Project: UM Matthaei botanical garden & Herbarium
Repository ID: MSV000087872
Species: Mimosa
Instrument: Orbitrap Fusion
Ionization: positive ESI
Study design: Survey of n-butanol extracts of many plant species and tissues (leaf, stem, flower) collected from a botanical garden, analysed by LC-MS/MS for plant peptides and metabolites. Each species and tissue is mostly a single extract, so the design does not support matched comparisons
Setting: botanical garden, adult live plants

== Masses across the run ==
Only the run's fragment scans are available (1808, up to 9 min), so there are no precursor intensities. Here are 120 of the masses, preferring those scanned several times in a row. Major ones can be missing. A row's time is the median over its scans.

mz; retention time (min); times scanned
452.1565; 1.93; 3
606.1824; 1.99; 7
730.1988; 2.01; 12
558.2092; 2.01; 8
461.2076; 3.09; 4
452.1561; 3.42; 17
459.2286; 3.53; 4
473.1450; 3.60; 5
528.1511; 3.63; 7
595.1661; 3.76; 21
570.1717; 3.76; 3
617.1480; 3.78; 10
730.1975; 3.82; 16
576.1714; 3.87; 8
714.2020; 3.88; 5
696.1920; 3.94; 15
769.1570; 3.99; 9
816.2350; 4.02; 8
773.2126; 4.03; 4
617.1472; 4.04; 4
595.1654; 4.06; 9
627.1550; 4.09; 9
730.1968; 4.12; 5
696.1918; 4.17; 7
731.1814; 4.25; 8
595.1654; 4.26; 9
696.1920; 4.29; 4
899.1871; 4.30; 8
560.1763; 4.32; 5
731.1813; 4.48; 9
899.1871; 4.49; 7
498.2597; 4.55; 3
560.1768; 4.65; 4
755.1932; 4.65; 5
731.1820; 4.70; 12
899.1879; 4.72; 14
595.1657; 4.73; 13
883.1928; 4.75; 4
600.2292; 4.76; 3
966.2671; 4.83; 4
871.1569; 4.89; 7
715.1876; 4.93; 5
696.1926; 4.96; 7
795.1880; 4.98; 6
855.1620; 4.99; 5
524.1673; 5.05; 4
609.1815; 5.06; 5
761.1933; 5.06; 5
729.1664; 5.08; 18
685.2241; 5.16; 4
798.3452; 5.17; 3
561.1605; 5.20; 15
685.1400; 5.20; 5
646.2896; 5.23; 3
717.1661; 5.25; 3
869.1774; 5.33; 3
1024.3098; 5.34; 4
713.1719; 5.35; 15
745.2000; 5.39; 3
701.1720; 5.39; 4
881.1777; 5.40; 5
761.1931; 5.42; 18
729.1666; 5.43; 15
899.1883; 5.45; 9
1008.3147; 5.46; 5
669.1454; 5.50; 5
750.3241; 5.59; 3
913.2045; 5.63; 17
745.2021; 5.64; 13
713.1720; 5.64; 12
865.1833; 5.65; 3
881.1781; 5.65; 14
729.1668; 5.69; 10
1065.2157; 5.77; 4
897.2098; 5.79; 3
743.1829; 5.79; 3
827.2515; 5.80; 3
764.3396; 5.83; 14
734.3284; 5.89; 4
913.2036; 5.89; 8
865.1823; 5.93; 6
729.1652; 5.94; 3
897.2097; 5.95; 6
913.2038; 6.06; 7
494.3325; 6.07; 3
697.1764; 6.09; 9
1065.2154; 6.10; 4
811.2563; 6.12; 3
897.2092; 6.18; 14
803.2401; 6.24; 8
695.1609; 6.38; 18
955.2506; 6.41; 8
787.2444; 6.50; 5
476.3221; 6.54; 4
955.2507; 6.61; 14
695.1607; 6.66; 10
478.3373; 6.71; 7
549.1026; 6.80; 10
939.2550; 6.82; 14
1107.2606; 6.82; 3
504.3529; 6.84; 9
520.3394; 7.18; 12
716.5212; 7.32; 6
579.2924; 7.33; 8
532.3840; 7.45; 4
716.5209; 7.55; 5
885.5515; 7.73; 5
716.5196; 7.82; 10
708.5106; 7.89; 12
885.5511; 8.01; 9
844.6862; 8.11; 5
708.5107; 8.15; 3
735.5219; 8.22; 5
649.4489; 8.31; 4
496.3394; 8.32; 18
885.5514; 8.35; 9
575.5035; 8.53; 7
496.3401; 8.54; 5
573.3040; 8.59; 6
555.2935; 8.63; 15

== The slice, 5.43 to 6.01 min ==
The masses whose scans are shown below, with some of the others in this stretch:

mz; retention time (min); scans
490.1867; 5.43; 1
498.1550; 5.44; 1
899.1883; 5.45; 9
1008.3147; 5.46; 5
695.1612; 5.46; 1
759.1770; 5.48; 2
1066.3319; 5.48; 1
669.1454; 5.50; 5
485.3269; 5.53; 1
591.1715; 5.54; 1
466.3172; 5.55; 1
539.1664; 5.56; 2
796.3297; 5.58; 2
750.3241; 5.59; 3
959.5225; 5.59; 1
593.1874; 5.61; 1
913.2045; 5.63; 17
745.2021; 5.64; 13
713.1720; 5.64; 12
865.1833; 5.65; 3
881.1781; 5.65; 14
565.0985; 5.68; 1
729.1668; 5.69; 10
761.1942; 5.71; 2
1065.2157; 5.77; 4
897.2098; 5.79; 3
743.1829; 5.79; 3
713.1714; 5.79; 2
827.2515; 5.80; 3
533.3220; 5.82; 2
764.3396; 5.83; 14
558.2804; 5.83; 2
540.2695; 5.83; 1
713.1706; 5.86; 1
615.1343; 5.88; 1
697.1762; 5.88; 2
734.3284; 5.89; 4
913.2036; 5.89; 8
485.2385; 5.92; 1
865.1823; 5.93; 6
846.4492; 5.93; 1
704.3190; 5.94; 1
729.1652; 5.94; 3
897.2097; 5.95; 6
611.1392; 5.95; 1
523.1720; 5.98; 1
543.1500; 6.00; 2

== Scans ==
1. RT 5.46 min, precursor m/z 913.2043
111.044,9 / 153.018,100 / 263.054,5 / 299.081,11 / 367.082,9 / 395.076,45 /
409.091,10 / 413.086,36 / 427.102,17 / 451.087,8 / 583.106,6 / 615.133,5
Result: Likely formula C42H40O23 ([M+H]+, ion C42H41O23+). Confidence 0.80.
Annotated peaks: m/z 451.087 C20H19O12+ | m/z 427.102 C22H19O9+ | m/z 413.086 C21H17O9+ | m/z 395.076 C21H15O8+ | m/z 367.082 C20H15O7+ | m/z 111.044 C6H7O2+

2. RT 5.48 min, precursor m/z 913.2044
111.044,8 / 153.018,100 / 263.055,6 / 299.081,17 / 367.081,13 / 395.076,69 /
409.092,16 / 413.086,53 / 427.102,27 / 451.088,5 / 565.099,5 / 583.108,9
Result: Likely formula C42H40O23 ([M+H]+, ion C42H41O23+). Confidence 0.80.
Annotated peaks: m/z 583.108 C28H23O14+ | m/z 565.099 C28H21O13+ | m/z 451.088 C20H19O12+ | m/z 427.102 C22H19O9+ | m/z 413.086 C21H17O9+ | m/z 409.092 C22H17O8+ | m/z 395.076 C21H15O8+ | m/z 367.081 C20H15O7+ | m/z 263.055 C13H11O6+ | m/z 111.044 C6H7O2+

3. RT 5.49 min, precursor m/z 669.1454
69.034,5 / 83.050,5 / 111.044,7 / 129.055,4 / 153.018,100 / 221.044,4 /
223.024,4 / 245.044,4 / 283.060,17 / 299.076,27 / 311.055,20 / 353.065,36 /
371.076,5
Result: Best ion formula, uncertain: C32H29O16+. Confidence 0.57.
Annotated peaks: m/z 371.076 C19H15O8+ | m/z 353.065 C19H13O7+ | m/z 311.055 C17H11O6+ | m/z 299.076 C13H15O8+ | m/z 283.060 C16H11O5+ | m/z 245.044 C13H9O5+ | m/z 223.024 C10H7O6+ | m/z 221.044 C11H9O5+ | m/z 129.055 C6H9O3+ | m/z 111.044 C6H7O2+ | m/z 83.050 C5H7O+ | m/z 69.034 C4H5O+

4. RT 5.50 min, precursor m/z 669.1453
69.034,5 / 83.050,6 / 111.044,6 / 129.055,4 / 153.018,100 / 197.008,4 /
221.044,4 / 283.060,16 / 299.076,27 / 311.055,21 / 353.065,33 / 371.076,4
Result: Best ion formula, uncertain: C32H29O16+. Confidence 0.57.
Annotated peaks: m/z 371.076 C19H15O8+ | m/z 353.065 C19H13O7+ | m/z 311.055 C17H11O6+ | m/z 299.076 C13H15O8+ | m/z 283.060 C16H11O5+ | m/z 221.044 C11H9O5+ | m/z 197.008 C8H5O6+ | m/z 129.055 C6H9O3+ | m/z 111.044 C6H7O2+ | m/z 83.050 C5H7O+ | m/z 69.034 C4H5O+

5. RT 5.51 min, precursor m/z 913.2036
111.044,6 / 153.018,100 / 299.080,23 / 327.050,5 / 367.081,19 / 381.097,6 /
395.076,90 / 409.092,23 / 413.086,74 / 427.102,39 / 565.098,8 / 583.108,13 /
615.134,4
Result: Likely formula C42H40O23 ([M+H]+, ion C42H41O23+). Confidence 0.80.
Annotated peaks: m/z 615.134 C29H27O15+ | m/z 583.108 C28H23O14+ | m/z 565.098 C28H21O13+ | m/z 427.102 C22H19O9+ | m/z 413.086 C21H17O9+ | m/z 409.092 C22H17O8+ | m/z 395.076 C21H15O8+ | m/z 381.097 C21H17O7+ | m/z 367.081 C20H15O7+ | m/z 327.050 C17H11O7+ | m/z 111.044 C6H7O2+

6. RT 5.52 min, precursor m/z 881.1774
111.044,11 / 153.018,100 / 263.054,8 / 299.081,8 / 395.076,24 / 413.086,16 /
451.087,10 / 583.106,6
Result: Best ion formula, uncertain: C41H37O22+. Another ion of the same compound would help confirm this. Confidence 0.90.
Annotated peaks: m/z 451.087 C20H19O12+ | m/z 395.076 C21H15O8+ | m/z 111.044 C6H7O2+

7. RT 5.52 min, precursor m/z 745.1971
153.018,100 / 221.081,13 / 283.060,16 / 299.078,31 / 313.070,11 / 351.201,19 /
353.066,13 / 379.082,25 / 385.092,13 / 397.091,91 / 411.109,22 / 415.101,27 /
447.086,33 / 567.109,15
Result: Unknown.

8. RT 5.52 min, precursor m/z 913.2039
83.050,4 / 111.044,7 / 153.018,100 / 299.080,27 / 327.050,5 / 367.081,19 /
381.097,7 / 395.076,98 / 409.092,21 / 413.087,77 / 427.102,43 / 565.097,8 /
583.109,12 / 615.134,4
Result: Likely formula C42H40O23 ([M+H]+, ion C42H41O23+). Confidence 0.80.
Annotated peaks: m/z 615.134 C29H27O15+ | m/z 583.109 C28H23O14+ | m/z 565.097 C28H21O13+ | m/z 427.102 C22H19O9+ | m/z 413.087 C21H17O9+ | m/z 409.092 C22H17O8+ | m/z 395.076 C21H15O8+ | m/z 381.097 C21H17O7+ | m/z 367.081 C20H15O7+ | m/z 327.050 C17H11O7+ | m/z 111.044 C6H7O2+ | m/z 83.050 C5H7O+

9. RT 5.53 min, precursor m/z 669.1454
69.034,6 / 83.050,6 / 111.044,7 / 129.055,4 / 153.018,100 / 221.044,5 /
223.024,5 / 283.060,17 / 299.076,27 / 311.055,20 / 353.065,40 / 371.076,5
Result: Best ion formula, uncertain: C32H29O16+. Confidence 0.57.
Annotated peaks: m/z 371.076 C19H15O8+ | m/z 353.065 C19H13O7+ | m/z 311.055 C17H11O6+ | m/z 299.076 C13H15O8+ | m/z 283.060 C16H11O5+ | m/z 223.024 C10H7O6+ | m/z 221.044 C11H9O5+ | m/z 129.055 C6H9O3+ | m/z 111.044 C6H7O2+ | m/z 83.050 C5H7O+ | m/z 69.034 C4H5O+

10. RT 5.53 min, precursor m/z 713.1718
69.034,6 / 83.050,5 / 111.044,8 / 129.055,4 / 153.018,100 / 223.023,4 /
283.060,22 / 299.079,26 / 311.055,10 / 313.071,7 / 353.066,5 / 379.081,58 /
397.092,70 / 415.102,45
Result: Likely formula C34H32O17 ([M+H]+, ion C34H33O17+). Confidence 0.86. Class: Flavonoids.
Annotated peaks: m/z 415.102 C21H19O9+ | m/z 397.092 C21H17O8+ | m/z 379.081 C21H15O7+ | m/z 353.066 C19H13O7+ | m/z 313.071 C17H13O6+ | m/z 311.055 C17H11O6+ | m/z 283.060 C16H11O5+ | m/z 129.055 C6H9O3+ | m/z 111.044 C6H7O2+ | m/z 83.050 C5H7O+ | m/z 69.034 C4H5O+

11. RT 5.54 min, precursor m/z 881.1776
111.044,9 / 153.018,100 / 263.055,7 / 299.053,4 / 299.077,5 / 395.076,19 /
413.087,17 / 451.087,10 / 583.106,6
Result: Best ion formula, uncertain: C41H37O22+. Another ion of the same compound would help confirm this. Confidence 0.81.
Annotated peaks: m/z 451.087 C20H19O12+ | m/z 413.087 C21H17O9+ | m/z 299.077 C13H15O8+ | m/z 263.055 C13H11O6+ | m/z 111.044 C6H7O2+

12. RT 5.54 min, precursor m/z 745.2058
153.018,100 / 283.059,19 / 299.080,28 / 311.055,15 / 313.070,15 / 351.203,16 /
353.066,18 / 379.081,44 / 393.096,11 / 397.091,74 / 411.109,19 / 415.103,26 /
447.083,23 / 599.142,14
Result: No annotation.

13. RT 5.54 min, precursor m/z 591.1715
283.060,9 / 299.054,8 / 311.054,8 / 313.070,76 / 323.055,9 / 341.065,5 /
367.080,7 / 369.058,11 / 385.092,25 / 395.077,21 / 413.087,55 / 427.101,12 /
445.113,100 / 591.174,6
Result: Likely formula C28H30O14 ([M+H]+, ion C28H31O14+). Confidence 0.95. Class: Flavonoids.
Annotated peaks: m/z 591.174 precursor | m/z 445.113 C22H21O10+ loss of C6H10O4 | m/z 413.087 C21H17O9+ loss of C7H14O5 | m/z 395.077 C21H15O8+ loss of C7H16O6 | m/z 385.092 C20H17O8+ | m/z 323.055 C18H11O6+ | m/z 313.070 C17H13O6+ | m/z 283.060 C16H11O5+

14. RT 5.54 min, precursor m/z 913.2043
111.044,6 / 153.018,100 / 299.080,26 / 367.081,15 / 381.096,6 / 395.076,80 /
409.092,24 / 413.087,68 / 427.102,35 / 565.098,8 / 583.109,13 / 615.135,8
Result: Likely formula C42H40O23 ([M+H]+, ion C42H41O23+). Confidence 0.80.
Annotated peaks: m/z 615.135 C29H27O15+ | m/z 583.109 C28H23O14+ | m/z 565.098 C28H21O13+ | m/z 427.102 C22H19O9+ | m/z 413.087 C21H17O9+ | m/z 409.092 C22H17O8+ | m/z 395.076 C21H15O8+ | m/z 367.081 C20H15O7+ | m/z 111.044 C6H7O2+

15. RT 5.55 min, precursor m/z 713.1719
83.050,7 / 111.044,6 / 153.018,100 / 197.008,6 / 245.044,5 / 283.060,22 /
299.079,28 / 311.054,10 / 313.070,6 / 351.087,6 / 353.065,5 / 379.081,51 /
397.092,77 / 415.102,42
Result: Likely formula C34H32O17 ([M+H]+, ion C34H33O17+). Confidence 0.86. Class: Flavonoids.
Annotated peaks: m/z 415.102 C21H19O9+ | m/z 397.092 C21H17O8+ | m/z 379.081 C21H15O7+ | m/z 351.087 C20H15O6+ | m/z 283.060 C16H11O5+ | m/z 197.008 C8H5O6+ | m/z 111.044 C6H7O2+ | m/z 83.050 C5H7O+

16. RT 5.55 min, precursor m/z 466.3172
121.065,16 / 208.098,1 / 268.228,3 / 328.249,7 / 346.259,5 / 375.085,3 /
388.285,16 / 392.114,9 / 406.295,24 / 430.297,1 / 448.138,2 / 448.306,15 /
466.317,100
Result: Composition C26H44NO6+; not identified further. Confidence 0.95.
Annotated peaks: m/z 466.317 precursor | m/z 448.306 C26H42NO5+ loss of H2O | m/z 430.297 C26H40NO4+ loss of 2 H2O | m/z 406.295 C24H40NO4+ loss of C2H4O2 | m/z 388.285 C24H38NO3+ loss of C2H6O3 | m/z 346.259 C18H36NO5+ loss of C8H8O | m/z 328.249 C18H34NO4+ loss of C8H10O2 | m/z 268.228 C16H30NO2+ loss of C10H14O4 | m/z 208.098 C11H14NO3+ | m/z 121.065 C8H9O+

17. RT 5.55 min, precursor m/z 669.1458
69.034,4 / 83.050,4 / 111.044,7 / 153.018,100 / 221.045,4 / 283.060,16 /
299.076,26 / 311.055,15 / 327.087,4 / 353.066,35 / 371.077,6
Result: Best ion formula, uncertain: C32H29O16+. Confidence 0.57.
Annotated peaks: m/z 371.077 C19H15O8+ | m/z 353.066 C19H13O7+ | m/z 327.087 C18H15O6+ | m/z 311.055 C17H11O6+ | m/z 299.076 C13H15O8+ | m/z 283.060 C16H11O5+ | m/z 221.045 C11H9O5+ | m/z 111.044 C6H7O2+ | m/z 83.050 C5H7O+ | m/z 69.034 C4H5O+

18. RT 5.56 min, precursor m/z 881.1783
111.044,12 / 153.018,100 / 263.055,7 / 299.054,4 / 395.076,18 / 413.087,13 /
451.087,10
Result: Best ion formula, uncertain: C39H38NaO22+. Another ion of the same compound would help confirm this. Confidence 0.63.
Annotated peaks: m/z 299.054 C14H12NaO6+ | m/z 263.055 C11H12NaO6+ | m/z 111.044 C6H7O2+

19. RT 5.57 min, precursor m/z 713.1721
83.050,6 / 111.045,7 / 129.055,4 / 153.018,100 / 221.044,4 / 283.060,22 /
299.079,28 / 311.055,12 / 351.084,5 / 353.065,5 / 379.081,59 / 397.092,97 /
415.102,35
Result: Likely formula C34H32O17 ([M+H]+, ion C34H33O17+). Confidence 0.86. Class: Flavonoids.
Annotated peaks: m/z 415.102 C21H19O9+ | m/z 397.092 C21H17O8+ | m/z 379.081 C21H15O7+ | m/z 311.055 C17H11O6+ | m/z 221.044 C11H9O5+ | m/z 129.055 C6H9O3+ | m/z 111.045 C6H7O2+ | m/z 83.050 C5H7O+

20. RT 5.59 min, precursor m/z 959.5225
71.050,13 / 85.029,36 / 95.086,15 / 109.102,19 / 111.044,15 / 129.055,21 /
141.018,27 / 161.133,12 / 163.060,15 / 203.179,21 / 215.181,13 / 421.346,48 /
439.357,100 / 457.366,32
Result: Likely formula C48H78O19 ([M+H]+, ion C48H79O19+). Confidence 0.99.
Ranked candidates for C48H78O19 [M+H]+: CC1OC(OC2C(OC3C(OC4CCC5(C)C(CCC6(C)C5CC=C5C7CC(C)(CO)CC(O)C7(C)CCC56C)C4(C)CO)OC(C(=O)O)C(O)C3O)OC(CO)C(O)C2O)C(O)C(O)C1O: 20% | soyasaponin A3, CC1OC(OC2C(OC3C(OC4CCC5(C)C(CCC6(C)C5CC=C5C7CC(C)(C)C(O)C(O)C7(C)CCC56C)C4(C)CO)OC(C(=O)O)C(O)C3O)OC(CO)C(O)C2O)C(O)C(O)C1O: 10% | other: 70%
Annotated peaks: m/z 439.357 C30H47O2+ | m/z 215.181 C16H23+ | m/z 163.060 C6H11O5+ | m/z 161.133 C12H17+ | m/z 141.018 C6H5O4+ | m/z 129.055 C6H9O3+ | m/z 111.044 C6H7O2+ | m/z 109.102 C8H13+ | m/z 95.086 C7H11+ | m/z 85.029 C4H5O2+ | m/z 71.050 C4H7O+

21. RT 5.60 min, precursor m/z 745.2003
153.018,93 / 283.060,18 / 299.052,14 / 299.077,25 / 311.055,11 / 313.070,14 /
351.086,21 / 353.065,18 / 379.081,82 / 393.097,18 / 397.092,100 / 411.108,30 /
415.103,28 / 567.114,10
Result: Unknown.

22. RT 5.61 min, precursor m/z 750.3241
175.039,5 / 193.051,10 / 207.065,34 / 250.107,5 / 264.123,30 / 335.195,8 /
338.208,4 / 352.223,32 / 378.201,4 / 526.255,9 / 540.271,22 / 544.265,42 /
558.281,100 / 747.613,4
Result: Likely formula C39H47N3O12 ([M+H]+, ion C39H48N3O12+). Confidence 0.96. Class: Cinnamic acids and derivatives.
Annotated peaks: m/z 558.281 C29H40N3O8+ loss of C10H8O4 | m/z 540.271 C29H38N3O7+ | m/z 526.255 C28H36N3O7+ | m/z 352.223 C18H30N3O4+ | m/z 338.208 C17H28N3O4+ | m/z 264.123 C14H18NO4+ | m/z 193.051 C10H9O4+ | m/z 175.039 C10H7O3+

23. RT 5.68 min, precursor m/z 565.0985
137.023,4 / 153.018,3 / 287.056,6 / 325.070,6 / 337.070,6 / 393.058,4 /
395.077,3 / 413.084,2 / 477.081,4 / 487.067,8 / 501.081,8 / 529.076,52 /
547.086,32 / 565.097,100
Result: Best ion formula, uncertain: C28H21O13+. Confidence 0.55.
Annotated peaks: m/z 565.097 precursor | m/z 529.076 C28H17O11+ loss of 2 H2O | m/z 501.081 C27H17O10+ loss of CH2O2 + H2O | m/z 487.067 C26H15O10+ loss of C2H6O3 | m/z 395.077 C21H15O8+ loss of C7H6O5 | m/z 287.056 C15H11O6+ | m/z 137.023 C7H5O3+

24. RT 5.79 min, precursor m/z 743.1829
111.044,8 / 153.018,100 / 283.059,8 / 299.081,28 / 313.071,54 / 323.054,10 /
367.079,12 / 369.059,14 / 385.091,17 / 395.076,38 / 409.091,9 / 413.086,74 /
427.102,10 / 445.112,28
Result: Likely formula C35H34O18 ([M+H]+, ion C35H35O18+).

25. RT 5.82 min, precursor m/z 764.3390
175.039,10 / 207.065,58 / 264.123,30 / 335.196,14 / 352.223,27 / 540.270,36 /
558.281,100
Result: Likely formula C40H49N3O12 ([M+H]+, ion C40H50N3O12+). Confidence 0.95. Class: Cinnamic acids and derivatives.
Ranked candidates for C40H49N3O12 [M+H]+: COc1cc(C=CC(=O)NCCCCN(CCCNC(=O)C=Cc2cc(OC)c(O)c(OC)c2)C(=O)C=Cc2cc(OC)c(O)c(OC)c2)cc(OC)c1O (in silico): 19% | other: 81%
Annotated peaks: m/z 264.123 C14H18NO4+ | m/z 207.065 C11H11O4+ | m/z 175.039 C10H7O3+

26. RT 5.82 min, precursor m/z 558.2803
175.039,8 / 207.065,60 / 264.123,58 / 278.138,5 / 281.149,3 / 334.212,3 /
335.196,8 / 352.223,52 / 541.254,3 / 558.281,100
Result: Tentatively N(1),N(8)-bis(sinapoyl)-spermidine, COc1cc(C=CC(=O)NCCCCNCCCNC(=O)C=Cc2cc(OC)c(O)c(OC)c2)cc(OC)c1O or a related isomer (C29H39N3O8, [M+H]+). Confidence 0.51.
Ranked candidates for C29H39N3O8 [M+H]+: N(1),N(8)-bis(sinapoyl)-spermidine, COc1cc(C=CC(=O)NCCCCNCCCNC(=O)C=Cc2cc(OC)c(O)c(OC)c2)cc(OC)c1O: 33% | COc1cc(C=CC(=O)NCCCCN(CCCN)C(=O)C=Cc2cc(OC)c(O)c(OC)c2)cc(OC)c1O: 11% | COc1cc(C=CC(=O)NCCCN(CCCCN)C(=O)C=Cc2cc(OC)c(O)c(OC)c2)cc(OC)c1O: 9% | other: 47%
Annotated peaks: m/z 558.281 precursor | m/z 352.223 C18H30N3O4+ | m/z 335.196 C18H27N2O4+ | m/z 334.212 C18H28N3O3+ | m/z 281.149 C14H21N2O4+ | m/z 264.123 C14H18NO4+ | m/z 207.065 C11H11O4+ | m/z 175.039 C10H7O3+

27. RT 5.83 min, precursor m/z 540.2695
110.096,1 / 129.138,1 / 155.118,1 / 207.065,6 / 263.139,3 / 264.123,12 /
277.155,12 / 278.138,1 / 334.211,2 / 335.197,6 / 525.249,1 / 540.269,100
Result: Comes out with scan 26, and together they fit one molecule, C29H39N3O8, as [M+H]+ there and [M+H-H2O]+ here. From this scan alone: By mass alone: 129.138 C7H17N2+, 110.096 C7H12N+. Formula candidates: C29H38N3O7+ 0.10.

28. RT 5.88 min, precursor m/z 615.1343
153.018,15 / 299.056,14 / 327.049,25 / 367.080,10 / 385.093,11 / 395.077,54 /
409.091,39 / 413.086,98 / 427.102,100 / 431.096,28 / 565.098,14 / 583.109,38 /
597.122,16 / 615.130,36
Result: Best ion formula, uncertain: C29H27O15+. Confidence 0.86.
Annotated peaks: m/z 615.130 precursor | m/z 583.109 C28H23O14+ loss of CH4O | m/z 565.098 C28H21O13+ | m/z 427.102 C22H19O9+ loss of C7H8O6 | m/z 413.086 C21H17O9+ | m/z 395.077 C21H15O8+ | m/z 385.093 C20H17O8+ | m/z 299.056 C16H11O6+

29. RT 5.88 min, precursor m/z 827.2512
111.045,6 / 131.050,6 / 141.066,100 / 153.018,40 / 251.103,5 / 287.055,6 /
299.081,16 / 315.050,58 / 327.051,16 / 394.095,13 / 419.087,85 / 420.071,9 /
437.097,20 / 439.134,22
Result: By mass alone: 141.066 C6H9N2O2+, 111.045 C6H7O2+.

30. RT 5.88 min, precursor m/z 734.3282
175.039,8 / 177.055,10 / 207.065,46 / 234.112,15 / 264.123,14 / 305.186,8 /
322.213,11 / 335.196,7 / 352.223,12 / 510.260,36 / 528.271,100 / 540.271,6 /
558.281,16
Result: Formula candidates: C39H48N3O11+ 0.10.

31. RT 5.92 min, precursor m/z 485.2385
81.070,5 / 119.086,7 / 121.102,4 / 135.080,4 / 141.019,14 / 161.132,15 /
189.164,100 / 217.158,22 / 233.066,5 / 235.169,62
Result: Composition C24H37O10+; not identified further. Confidence 0.97.
Annotated peaks: m/z 235.169 C15H23O2+ | m/z 233.066 C9H13O7+ | m/z 189.164 C14H21+ | m/z 161.132 C12H17+ | m/z 141.019 C6H5O4+ | m/z 135.080 C9H11O+ | m/z 121.102 C9H13+ | m/z 119.086 C9H11+ | m/z 81.070 C6H9+

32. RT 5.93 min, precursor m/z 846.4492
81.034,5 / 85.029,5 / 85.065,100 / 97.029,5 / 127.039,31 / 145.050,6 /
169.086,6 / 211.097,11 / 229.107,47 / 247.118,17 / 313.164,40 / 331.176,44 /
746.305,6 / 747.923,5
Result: By mass alone: 85.065 C5H9O+, 85.029 C4H5O2+, 81.034 C5H5O+.

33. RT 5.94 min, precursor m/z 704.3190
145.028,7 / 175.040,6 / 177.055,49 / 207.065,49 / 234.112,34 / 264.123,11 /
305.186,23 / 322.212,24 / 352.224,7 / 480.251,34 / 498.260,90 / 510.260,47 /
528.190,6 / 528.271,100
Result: Formula candidates: C39H50N3O5S2+ 0.27.

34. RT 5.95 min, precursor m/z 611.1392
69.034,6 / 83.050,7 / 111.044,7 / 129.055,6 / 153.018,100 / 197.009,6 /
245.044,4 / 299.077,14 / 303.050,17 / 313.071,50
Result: Best ion formula, uncertain: C30H27O14+. Confidence 0.65.
Annotated peaks: m/z 313.071 C17H13O6+ | m/z 303.050 C15H11O7+ | m/z 299.077 C13H15O8+ | m/z 245.044 C13H9O5+ | m/z 197.009 C8H5O6+ | m/z 129.055 C6H9O3+ | m/z 111.044 C6H7O2+ | m/z 83.050 C5H7O+ | m/z 69.034 C4H5O+

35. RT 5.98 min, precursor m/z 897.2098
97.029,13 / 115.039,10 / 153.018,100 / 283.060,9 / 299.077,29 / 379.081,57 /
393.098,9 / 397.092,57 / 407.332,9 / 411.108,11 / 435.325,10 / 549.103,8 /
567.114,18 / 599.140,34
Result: Best ion formula, uncertain: C42H41O22+. Confidence 0.66.
Annotated peaks: m/z 599.140 C29H27O14+ | m/z 567.114 C28H23O13+ | m/z 549.103 C28H21O12+ | m/z 411.108 C22H19O8+ | m/z 397.092 C21H17O8+ | m/z 393.098 C22H17O7+ | m/z 299.077 C13H15O8+ | m/z 283.060 C16H11O5+ | m/z 115.039 C5H7O3+ | m/z 97.029 C5H5O2+

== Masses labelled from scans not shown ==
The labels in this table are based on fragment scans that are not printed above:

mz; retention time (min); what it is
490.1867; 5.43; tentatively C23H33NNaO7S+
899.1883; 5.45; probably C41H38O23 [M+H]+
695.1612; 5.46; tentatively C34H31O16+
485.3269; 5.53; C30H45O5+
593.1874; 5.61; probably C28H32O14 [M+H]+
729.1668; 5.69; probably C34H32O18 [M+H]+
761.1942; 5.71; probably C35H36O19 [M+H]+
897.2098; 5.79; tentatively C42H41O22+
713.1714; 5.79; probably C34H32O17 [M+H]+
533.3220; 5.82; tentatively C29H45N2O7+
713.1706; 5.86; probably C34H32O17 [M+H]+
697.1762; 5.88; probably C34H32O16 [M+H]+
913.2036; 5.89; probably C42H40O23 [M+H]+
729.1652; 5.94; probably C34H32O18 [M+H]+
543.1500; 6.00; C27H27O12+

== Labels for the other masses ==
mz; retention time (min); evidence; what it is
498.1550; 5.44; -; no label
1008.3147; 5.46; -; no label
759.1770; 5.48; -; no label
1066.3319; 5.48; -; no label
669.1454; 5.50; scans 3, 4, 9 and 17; tentatively C32H29O16+
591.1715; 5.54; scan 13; probably C28H30O14 [M+H]+
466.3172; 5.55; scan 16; C26H44NO6+
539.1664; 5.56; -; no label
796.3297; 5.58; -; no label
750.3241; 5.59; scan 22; probably C39H47N3O12 [M+H]+
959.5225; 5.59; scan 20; probably C48H78O19 [M+H]+
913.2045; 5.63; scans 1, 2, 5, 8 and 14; probably C42H40O23 [M+H]+
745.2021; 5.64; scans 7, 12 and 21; no label
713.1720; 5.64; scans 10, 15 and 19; probably C34H32O17 [M+H]+
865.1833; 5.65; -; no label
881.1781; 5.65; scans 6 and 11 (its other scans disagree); tentatively C41H37O22+
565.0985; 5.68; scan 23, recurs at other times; tentatively C28H21O13+ (perhaps background, or a peak's tail)
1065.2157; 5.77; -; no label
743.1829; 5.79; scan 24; probably C35H34O18 [M+H]+
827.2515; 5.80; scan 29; no label
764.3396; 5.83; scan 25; probably C40H49N3O12 [M+H]+
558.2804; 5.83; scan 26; tentatively N(1),N(8)-bis(sinapoyl)-spermidine or an isomer, C29H39N3O8 [M+H]+
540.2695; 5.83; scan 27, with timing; probably [M+H-H2O]+ of the molecule that gives 558.2804 (tentatively N(1),N(8)-bis(sinapoyl)-spermidine or an isomer)
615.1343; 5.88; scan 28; tentatively C29H27O15+
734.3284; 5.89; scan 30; no label
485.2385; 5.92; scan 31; C24H37O10+
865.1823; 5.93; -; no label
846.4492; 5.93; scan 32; no label
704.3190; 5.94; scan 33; no label
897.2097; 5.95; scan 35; tentatively C42H41O22+
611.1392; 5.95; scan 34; tentatively C30H27O14+
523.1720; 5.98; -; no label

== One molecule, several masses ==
- At 5.83 min, 2 masses probably come from one molecule, tentatively N(1),N(8)-bis(sinapoyl)-spermidine or an isomer (C29H39N3O8): 558.2804 [M+H]+ and 540.2695 [M+H-H2O]+.